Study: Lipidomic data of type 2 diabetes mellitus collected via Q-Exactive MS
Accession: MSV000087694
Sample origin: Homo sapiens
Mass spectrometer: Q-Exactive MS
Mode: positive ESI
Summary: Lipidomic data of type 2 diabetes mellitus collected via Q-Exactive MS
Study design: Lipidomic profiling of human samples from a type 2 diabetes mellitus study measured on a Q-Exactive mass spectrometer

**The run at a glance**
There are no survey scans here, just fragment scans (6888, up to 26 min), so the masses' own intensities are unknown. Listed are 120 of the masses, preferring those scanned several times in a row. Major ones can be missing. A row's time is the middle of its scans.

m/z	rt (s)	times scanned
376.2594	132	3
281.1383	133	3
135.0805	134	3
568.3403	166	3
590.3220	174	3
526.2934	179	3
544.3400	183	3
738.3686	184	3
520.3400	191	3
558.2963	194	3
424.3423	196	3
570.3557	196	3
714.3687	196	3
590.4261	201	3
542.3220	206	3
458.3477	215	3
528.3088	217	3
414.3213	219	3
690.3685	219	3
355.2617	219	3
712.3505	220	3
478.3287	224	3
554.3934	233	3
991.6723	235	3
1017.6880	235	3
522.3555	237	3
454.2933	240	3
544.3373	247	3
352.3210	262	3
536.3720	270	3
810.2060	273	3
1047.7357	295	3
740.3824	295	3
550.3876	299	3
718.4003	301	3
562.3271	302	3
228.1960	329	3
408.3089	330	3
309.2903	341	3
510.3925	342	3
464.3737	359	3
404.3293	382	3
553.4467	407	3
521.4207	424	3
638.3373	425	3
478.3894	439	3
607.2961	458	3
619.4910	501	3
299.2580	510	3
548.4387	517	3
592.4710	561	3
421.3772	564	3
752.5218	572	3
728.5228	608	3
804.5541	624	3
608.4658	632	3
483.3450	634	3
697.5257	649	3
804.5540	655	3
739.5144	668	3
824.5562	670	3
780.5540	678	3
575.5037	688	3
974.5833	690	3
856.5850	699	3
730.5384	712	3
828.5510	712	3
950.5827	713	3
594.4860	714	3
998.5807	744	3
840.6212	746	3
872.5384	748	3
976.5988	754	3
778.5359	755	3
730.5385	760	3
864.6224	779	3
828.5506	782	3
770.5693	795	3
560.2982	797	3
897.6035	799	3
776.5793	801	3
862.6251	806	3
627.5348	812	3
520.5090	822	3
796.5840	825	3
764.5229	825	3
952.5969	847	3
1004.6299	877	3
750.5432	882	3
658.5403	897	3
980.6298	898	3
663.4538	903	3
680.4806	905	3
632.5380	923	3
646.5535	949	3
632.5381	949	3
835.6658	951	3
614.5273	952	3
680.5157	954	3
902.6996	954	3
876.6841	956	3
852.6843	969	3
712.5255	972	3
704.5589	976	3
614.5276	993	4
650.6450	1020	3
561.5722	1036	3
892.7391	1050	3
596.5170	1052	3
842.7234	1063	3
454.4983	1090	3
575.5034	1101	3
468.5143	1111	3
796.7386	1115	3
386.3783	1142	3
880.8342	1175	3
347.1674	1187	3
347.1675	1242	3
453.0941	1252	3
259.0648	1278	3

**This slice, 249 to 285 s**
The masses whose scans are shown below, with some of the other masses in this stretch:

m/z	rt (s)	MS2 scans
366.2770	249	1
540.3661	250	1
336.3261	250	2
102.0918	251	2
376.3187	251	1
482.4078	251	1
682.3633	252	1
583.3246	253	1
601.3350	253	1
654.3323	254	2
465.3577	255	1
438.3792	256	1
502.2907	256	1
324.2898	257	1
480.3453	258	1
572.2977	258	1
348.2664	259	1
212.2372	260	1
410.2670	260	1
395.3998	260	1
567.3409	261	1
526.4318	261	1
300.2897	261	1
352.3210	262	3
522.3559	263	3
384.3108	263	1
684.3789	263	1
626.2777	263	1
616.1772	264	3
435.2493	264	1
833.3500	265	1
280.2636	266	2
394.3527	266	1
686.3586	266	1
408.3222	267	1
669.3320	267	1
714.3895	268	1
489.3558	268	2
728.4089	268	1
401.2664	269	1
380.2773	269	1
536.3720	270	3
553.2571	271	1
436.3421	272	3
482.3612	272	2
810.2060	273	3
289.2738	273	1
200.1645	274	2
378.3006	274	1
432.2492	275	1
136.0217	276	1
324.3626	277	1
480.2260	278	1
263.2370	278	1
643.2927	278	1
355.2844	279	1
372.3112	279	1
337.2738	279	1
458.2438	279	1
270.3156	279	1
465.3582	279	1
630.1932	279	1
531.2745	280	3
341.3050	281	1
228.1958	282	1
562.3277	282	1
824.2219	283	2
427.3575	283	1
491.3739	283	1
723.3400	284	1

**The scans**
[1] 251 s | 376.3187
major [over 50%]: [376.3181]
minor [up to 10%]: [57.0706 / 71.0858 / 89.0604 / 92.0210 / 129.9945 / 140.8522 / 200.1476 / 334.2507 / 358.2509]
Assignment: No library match. Formula: undetermined. By mass alone: 89.0604 C4H9O2+, 71.0858 C5H11+, 57.0706 C4H9+. Commonly read as 89.0604 (polyethylene glycol unit), though other structures fit.

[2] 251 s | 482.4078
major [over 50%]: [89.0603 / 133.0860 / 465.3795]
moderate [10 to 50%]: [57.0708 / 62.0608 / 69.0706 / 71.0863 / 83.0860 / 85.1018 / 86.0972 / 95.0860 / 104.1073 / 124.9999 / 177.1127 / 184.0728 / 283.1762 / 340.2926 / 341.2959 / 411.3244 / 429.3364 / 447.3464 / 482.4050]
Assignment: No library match. Formula: undetermined. By mass alone: 133.0860 C6H13O3+, 104.1073 C5H14NO+, 95.0860 C7H11+, 89.0603 C4H9O2+, 86.0972 C5H12N+, 85.1018 C6H13+, 83.0860 C6H11+, 71.0863 C5H11+, 69.0706 C5H9+, 62.0608 C2H8NO+. Commonly read as 133.0860 (polyethylene glycol unit), 104.1073 (choline), 89.0603 (polyethylene glycol unit), though other structures fit.

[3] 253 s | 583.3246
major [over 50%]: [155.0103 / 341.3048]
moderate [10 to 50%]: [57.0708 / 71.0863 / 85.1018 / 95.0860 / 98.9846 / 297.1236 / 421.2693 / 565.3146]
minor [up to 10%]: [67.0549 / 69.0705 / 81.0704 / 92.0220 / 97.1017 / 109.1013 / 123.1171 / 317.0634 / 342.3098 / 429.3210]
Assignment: Likely the lipid LPI 18:0 (C27H53O12P, [M+H-H2O]+).
Peak assignments:
- 565.3146 C27H50O10P+ loss of H2O
- 317.0634 C9H18O10P+
- 155.0103 C3H8O5P+
- 123.1171 C9H15+
- 109.1013 C8H13+
- 98.9846 H4O4P+
- 97.1017 C7H13+
- 95.0860 C7H11+
- 85.1018 C6H13+
- 81.0704 C6H9+
- 71.0863 C5H11+
- 69.0705 C5H9+
- 67.0549 C5H7+
- 57.0708 C4H9+

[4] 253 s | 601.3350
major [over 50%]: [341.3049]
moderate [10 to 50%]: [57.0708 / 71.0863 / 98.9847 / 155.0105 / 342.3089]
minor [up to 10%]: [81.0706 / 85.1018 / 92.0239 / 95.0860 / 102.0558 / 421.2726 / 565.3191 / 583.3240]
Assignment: Elutes with scan 3, and the two masses fit one molecule, C27H53O12P, as [M+H-H2O]+ there and [M+H]+ here. That would make the ion C27H54O12P+.

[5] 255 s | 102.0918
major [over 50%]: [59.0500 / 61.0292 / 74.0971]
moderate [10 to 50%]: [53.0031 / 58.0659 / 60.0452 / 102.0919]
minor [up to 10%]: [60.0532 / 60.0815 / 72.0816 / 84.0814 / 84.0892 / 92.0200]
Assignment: Ion formula probably C5H12NO+.
Peak assignments:
- 102.0919 C5H12NO+ (precursor)
- 84.0814 C5H10N+ loss of H2O
- 74.0971 C4H12N+ loss of CO
- 72.0816 C4H10N+ loss of CH2O
- 60.0815 C3H10N+ loss of C2H2O
- 60.0452 C2H6NO+ loss of C3H6
- 59.0500 C3H7O+ loss of C2H5N
- 58.0659 C3H8N+ loss of C2H4O

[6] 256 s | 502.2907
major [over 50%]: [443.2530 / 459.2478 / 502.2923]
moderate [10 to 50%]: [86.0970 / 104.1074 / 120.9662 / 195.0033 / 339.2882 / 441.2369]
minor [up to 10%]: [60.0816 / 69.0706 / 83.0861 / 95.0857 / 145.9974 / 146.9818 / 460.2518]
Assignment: Ion formula C23H46NNaO7P+; adduct and structure open.

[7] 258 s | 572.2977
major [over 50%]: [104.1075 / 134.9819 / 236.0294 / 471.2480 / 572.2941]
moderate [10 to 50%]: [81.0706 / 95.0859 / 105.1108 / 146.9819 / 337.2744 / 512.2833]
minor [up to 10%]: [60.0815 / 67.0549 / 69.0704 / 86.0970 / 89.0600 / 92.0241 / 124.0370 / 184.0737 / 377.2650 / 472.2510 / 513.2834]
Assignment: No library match. Ranked ion formulas (unconfirmed): C26H48NNaO9P+ 0.21. By mass alone: 104.1075 C5H14NO+, 95.0859 C7H11+, 89.0600 C4H9O2+, 86.0970 C5H12N+, 81.0706 C6H9+, 67.0549 C5H7+, 60.0815 C3H10N+. Commonly read as 104.1075 (choline), though other structures fit.

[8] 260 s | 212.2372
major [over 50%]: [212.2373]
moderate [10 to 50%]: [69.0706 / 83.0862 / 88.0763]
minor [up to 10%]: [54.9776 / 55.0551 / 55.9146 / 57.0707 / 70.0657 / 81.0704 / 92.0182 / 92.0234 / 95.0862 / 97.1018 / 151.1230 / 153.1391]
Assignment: Ion formula C14H30N+; adduct and structure open.
Peak assignments:
- 212.2373 C14H30N+ (precursor)
- 97.1018 C7H13+
- 95.0862 C7H11+
- 83.0862 C6H11+
- 81.0704 C6H9+
- 70.0657 C4H8N+
- 69.0706 C5H9+
- 57.0707 C4H9+
- 55.0551 C4H7+

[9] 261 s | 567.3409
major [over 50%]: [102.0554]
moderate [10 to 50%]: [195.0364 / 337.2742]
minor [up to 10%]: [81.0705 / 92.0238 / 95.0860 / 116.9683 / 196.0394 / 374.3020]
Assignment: Ion formula probably C26H52N2O9P+. Another ion of the same compound would help confirm this.
Peak assignments:
- 337.2742 C21H37O3+
- 102.0554 C4H8NO2+
- 95.0860 C7H11+
- 81.0705 C6H9+

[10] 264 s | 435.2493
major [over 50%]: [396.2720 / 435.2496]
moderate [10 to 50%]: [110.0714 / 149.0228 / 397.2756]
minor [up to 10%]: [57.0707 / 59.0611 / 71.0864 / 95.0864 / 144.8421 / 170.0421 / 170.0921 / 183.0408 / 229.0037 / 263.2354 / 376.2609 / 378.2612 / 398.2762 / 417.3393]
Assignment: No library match. Formula: undetermined. By mass alone: 110.0714 C5H8N3+, 95.0864 C7H11+, 59.0611 C2H7N2+. Commonly read as 110.0714 (histidine immonium), though other structures fit.

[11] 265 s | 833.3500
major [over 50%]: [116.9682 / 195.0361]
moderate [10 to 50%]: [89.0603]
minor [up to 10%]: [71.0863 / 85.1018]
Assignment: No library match. Formula: undetermined. By mass alone: 89.0603 C4H9O2+, 85.1018 C6H13+, 71.0863 C5H11+.

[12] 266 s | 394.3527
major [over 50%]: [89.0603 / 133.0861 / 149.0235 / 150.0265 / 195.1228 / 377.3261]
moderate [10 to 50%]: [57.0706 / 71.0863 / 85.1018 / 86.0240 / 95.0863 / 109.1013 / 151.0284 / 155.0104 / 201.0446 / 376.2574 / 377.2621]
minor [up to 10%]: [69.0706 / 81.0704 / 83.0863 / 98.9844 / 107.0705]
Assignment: Likely formula C21H44O5 ([M+NH4]+, ion C21H48NO5+). Likely class: Organooxygen compounds.
Ranked candidates for C21H44O5 [M+NH4]+:
- 2-[2-[2-(2-tridecoxyethoxy)ethoxy]ethoxy]ethanol, CCCCCCCCCCCCCOCCOCCOCCOCCO, p=39%
- 2-[2-[2-[2-(11-methyldodecoxy)ethoxy]ethoxy]ethoxy]ethanol, CC(C)CCCCCCCCCCOCCOCCOCCOCCO, p=4%
- 2-[2-[2-(2-tridecan-5-yloxyethoxy)ethoxy]ethoxy]ethanol, CCCCCCCCC(CCCC)OCCOCCOCCOCCO, p=4%
- not listed, p=53%
Peak assignments:
- 195.1228 C8H19O5+
- 109.1013 C8H13+
- 107.0705 C4H11O3+
- 95.0863 C7H11+
- 85.1018 C6H13+
- 83.0863 C6H11+
- 81.0704 C6H9+
- 71.0863 C5H11+
- 69.0706 C5H9+
- 57.0706 C4H9+

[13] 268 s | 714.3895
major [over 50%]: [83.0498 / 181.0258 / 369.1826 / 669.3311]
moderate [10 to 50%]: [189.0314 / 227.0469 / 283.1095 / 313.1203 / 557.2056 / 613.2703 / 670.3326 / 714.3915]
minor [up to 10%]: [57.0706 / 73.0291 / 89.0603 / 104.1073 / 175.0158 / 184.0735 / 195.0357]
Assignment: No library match. Formula: undetermined. By mass alone: 104.1073 C5H14NO+, 83.0498 C5H7O+, 57.0706 C4H9+.

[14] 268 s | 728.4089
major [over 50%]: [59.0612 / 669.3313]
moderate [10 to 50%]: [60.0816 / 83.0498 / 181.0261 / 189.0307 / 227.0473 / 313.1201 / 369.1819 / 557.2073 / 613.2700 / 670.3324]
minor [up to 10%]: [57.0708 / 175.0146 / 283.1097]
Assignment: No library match. Formula: undetermined. By mass alone: 83.0498 C5H7O+, 60.0816 C3H10N+.

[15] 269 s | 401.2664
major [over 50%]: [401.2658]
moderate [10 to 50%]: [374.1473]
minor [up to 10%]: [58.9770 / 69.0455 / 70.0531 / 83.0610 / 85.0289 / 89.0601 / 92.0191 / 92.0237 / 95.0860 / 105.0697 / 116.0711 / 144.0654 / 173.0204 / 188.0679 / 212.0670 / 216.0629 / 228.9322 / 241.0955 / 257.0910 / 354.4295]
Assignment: Ion formula C23H38NaO4+; adduct and structure open. Another ion of the same compound would help confirm this.

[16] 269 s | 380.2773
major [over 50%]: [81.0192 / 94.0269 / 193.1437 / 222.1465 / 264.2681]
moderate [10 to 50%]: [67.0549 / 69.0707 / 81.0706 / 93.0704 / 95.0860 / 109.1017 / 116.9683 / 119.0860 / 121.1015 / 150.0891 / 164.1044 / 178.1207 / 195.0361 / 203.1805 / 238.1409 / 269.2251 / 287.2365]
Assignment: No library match. Formula: undetermined. By mass alone: 121.1015 C9H13+, 119.0860 C9H11+, 109.1017 C8H13+, 95.0860 C7H11+, 93.0704 C7H9+, 81.0706 C6H9+, 69.0707 C5H9+, 67.0549 C5H7+.

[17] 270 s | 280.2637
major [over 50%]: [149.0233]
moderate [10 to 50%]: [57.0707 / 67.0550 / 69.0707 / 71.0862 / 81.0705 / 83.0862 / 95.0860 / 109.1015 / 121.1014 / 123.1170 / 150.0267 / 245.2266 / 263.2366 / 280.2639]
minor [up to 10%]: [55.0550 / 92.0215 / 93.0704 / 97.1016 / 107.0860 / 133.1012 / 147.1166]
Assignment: Ion formula C18H34NO+; adduct and structure open.
Peak assignments:
- 280.2639 C18H34NO+ (precursor)
- 245.2266 C18H29+ loss of H2O + NH3
- 147.1166 C11H15+
- 133.1012 C10H13+
- 123.1170 C9H15+
- 121.1014 C9H13+
- 109.1015 C8H13+
- 107.0860 C8H11+
- 97.1016 C7H13+
- 95.0860 C7H11+
- 93.0704 C7H9+
- 83.0862 C6H11+
- 81.0705 C6H9+
- 71.0862 C5H11+
- 69.0707 C5H9+
- 67.0550 C5H7+
- 57.0707 C4H9+
- 55.0550 C4H7+

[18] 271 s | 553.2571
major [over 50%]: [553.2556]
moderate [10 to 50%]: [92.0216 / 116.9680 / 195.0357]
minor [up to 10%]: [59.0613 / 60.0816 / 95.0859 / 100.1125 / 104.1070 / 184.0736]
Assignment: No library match. Formula: undetermined. By mass alone: 104.1070 C5H14NO+, 100.1125 C6H14N+, 95.0859 C7H11+.

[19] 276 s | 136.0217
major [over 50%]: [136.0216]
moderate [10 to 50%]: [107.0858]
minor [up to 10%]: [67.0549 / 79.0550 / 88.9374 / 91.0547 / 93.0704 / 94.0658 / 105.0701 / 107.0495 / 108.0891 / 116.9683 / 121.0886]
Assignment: Ion formula probably C7H6NS+. The call may need more than this one scan.

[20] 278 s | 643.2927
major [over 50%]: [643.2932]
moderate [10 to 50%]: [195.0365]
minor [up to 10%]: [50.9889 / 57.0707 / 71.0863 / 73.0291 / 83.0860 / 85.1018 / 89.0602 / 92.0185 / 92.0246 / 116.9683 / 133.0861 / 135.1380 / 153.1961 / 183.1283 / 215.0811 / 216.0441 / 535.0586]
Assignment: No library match. Formula: undetermined. By mass alone: 133.0861 C6H13O3+, 92.0246 C4H2N3+, 89.0602 C4H9O2+, 85.1018 C6H13+, 83.0860 C6H11+, 73.0291 C3H5O2+, 71.0863 C5H11+. Commonly read as 89.0602 (polyethylene glycol unit), though other structures fit.

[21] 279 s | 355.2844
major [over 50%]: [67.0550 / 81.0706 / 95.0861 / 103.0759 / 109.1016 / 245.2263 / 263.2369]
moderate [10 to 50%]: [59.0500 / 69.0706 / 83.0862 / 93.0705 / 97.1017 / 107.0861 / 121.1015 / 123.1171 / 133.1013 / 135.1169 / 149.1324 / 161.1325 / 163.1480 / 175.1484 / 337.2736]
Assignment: Ion formula C21H39O4+; adduct and structure open.
Peak assignments:
- 175.1484 C13H19+
- 163.1480 C12H19+
- 161.1325 C12H17+
- 149.1324 C11H17+
- 135.1169 C10H15+
- 133.1013 C10H13+
- 123.1171 C9H15+
- 121.1015 C9H13+
- 109.1016 C8H13+
- 107.0861 C8H11+
- 103.0759 C5H11O2+
- 97.1017 C7H13+
- 95.0861 C7H11+
- 93.0705 C7H9+
- 83.0862 C6H11+
- 81.0706 C6H9+
- 69.0706 C5H9+
- 67.0550 C5H7+
- 59.0500 C3H7O+

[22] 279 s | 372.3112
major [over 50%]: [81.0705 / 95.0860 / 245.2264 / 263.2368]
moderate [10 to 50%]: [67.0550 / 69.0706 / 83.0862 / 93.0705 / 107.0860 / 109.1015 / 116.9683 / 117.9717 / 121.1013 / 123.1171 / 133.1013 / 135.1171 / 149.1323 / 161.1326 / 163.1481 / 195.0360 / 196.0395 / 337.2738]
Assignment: Tentatively the lipid MG 18:2 (C21H38O4, [M+NH4]+).
Peak assignments:
- 245.2264 C18H29+
- 163.1481 C12H19+
- 161.1326 C12H17+
- 149.1323 C11H17+
- 135.1171 C10H15+
- 133.1013 C10H13+
- 123.1171 C9H15+
- 121.1013 C9H13+
- 109.1015 C8H13+
- 107.0860 C8H11+
- 95.0860 C7H11+
- 93.0705 C7H9+
- 83.0862 C6H11+
- 81.0705 C6H9+
- 69.0706 C5H9+
- 67.0550 C5H7+

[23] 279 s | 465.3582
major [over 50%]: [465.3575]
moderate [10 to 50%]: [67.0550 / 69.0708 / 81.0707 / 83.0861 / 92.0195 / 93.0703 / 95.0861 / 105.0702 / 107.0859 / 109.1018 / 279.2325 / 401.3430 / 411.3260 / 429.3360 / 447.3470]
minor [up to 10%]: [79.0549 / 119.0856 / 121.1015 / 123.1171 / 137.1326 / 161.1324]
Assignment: Ion formula probably C28H49O5+.
Peak assignments:
- 465.3575 C28H49O5+ (precursor)
- 411.3260 C28H43O2+ loss of 3 H2O
- 401.3430 C27H45O2+ loss of CH2O2 + H2O
- 279.2325 C18H31O2+
- 161.1324 C12H17+
- 137.1326 C10H17+
- 123.1171 C9H15+
- 121.1015 C9H13+
- 119.0856 C9H11+
- 109.1018 C8H13+
- 107.0859 C8H11+
- 105.0702 C8H9+
- 95.0861 C7H11+
- 93.0703 C7H9+
- 83.0861 C6H11+
- 81.0707 C6H9+
- 79.0549 C6H7+
- 69.0708 C5H9+
- 67.0550 C5H7+

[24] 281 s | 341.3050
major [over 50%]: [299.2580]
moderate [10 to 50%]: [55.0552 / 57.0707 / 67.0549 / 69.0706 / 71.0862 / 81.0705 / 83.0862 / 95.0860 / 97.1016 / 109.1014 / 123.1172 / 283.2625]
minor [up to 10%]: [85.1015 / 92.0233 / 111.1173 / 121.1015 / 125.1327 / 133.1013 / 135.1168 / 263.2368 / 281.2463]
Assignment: Likely formula C21H40O3 ([M+H]+, ion C21H41O3+).
Peak assignments:
- 135.1168 C10H15+
- 133.1013 C10H13+
- 125.1327 C9H17+
- 123.1172 C9H15+
- 121.1015 C9H13+
- 111.1173 C8H15+
- 109.1014 C8H13+
- 97.1016 C7H13+
- 95.0860 C7H11+
- 85.1015 C6H13+
- 83.0862 C6H11+
- 81.0705 C6H9+
- 71.0862 C5H11+
- 69.0706 C5H9+
- 67.0549 C5H7+
- 57.0707 C4H9+
- 55.0552 C4H7+

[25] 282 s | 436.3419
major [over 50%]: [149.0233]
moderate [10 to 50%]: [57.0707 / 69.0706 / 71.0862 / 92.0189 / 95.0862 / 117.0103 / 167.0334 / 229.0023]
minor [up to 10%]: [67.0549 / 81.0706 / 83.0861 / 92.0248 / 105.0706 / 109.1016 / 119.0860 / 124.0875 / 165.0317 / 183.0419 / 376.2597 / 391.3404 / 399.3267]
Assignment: Likely formula C26H42O4 ([M+NH4]+, ion C26H46NO4+). Likely class: Benzene and substituted derivatives.
Peak assignments:
- 149.0233 C8H5O3+
- 119.0860 C9H11+
- 109.1016 C8H13+
- 105.0706 C8H9+
- 95.0862 C7H11+
- 83.0861 C6H11+
- 81.0706 C6H9+
- 71.0862 C5H11+
- 69.0706 C5H9+
- 67.0549 C5H7+
- 57.0707 C4H9+

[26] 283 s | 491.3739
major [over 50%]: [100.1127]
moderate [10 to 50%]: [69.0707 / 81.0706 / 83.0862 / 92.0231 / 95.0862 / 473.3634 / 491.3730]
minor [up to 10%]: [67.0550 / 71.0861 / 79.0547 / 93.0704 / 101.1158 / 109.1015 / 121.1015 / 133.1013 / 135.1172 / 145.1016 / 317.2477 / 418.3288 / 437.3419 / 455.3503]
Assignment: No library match. Formula: undetermined. By mass alone: 135.1172 C10H15+, 121.1015 C9H13+, 109.1015 C8H13+, 100.1127 C6H14N+, 95.0862 C7H11+, 93.0704 C7H9+, 83.0862 C6H11+, 81.0706 C6H9+, 79.0547 C6H7+, 71.0861 C5H11+, 67.0550 C5H7+.

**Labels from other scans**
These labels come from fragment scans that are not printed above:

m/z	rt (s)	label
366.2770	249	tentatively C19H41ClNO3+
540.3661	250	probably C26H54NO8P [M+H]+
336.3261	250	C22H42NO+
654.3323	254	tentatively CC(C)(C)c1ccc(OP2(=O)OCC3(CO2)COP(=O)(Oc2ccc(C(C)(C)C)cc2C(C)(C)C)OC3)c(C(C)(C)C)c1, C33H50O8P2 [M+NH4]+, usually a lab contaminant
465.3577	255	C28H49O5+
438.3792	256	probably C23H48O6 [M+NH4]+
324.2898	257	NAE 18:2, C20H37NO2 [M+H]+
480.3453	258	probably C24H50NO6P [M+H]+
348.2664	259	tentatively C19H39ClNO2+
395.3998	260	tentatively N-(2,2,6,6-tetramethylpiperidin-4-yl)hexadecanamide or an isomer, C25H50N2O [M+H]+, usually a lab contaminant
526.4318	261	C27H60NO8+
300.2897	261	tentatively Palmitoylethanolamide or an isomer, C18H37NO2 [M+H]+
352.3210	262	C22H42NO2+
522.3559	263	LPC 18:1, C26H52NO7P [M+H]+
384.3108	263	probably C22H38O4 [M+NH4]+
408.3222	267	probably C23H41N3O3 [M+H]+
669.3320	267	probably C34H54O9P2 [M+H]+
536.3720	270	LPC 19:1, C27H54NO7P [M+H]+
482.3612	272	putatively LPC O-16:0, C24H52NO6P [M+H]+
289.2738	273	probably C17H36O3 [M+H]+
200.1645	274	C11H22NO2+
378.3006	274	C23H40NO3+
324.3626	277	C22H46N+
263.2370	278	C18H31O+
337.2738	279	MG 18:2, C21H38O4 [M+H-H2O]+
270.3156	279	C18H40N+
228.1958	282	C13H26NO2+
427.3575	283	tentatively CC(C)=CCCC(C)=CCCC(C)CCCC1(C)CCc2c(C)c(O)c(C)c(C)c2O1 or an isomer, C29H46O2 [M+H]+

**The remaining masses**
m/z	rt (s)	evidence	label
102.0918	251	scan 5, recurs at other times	tentatively C5H12NO+ (perhaps background, or a peak's tail)
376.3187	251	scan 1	no label
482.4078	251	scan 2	no label
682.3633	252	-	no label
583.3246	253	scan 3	likely LPI 18:0, C27H53O12P [M+H-H2O]+
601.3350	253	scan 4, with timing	probably [M+H]+ of the molecule that gives 583.3246 (likely LPI 18:0)
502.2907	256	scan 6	probably C23H46NNaO7P+
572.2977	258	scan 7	no label
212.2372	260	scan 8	C14H30N+
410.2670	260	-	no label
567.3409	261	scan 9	tentatively C26H52N2O9P+
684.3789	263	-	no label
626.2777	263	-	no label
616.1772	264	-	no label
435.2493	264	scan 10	no label
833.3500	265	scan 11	no label
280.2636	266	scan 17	C18H34NO+
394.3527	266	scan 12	probably C21H44O5 [M+NH4]+
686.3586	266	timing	probably [M+NH4]+ of the molecule that gives 669.3320 (C34H54O9P2)
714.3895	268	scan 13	no label
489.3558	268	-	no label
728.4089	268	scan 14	no label
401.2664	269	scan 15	probably C23H38NaO4+
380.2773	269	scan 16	no label
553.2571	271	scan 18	no label
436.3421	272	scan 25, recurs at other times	probably C26H42O4 [M+NH4]+ (perhaps background, or a peak's tail)
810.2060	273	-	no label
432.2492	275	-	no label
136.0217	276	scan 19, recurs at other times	tentatively C7H6NS+ (perhaps background, or a peak's tail)
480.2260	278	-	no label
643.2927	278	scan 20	no label
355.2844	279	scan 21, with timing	probably [M+H]+ of the molecule that gives 337.2738 (MG 18:2)
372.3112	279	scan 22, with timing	probably [M+NH4]+ of the molecule that gives 337.2738 (MG 18:2)
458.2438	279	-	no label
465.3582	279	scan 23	tentatively C28H49O5+
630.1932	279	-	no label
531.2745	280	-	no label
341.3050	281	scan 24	probably C21H40O3 [M+H]+
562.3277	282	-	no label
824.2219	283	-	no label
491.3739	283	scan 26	no label
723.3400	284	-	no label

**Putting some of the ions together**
- At 253 s, 2 masses probably come from one molecule, likely LPI 18:0 (C27H53O12P): 583.3246 [M+H-H2O]+ and 601.3350 [M+H]+.
- At 267 s, 2 masses probably come from one molecule, C34H54O9P2: 669.3320 [M+H]+ and 686.3586 [M+NH4]+.
- At 279 s, 3 masses probably come from one molecule, MG 18:2 (C21H38O4): 337.2738 [M+H-H2O]+, 355.2844 [M+H]+ and 372.3112 [M+NH4]+.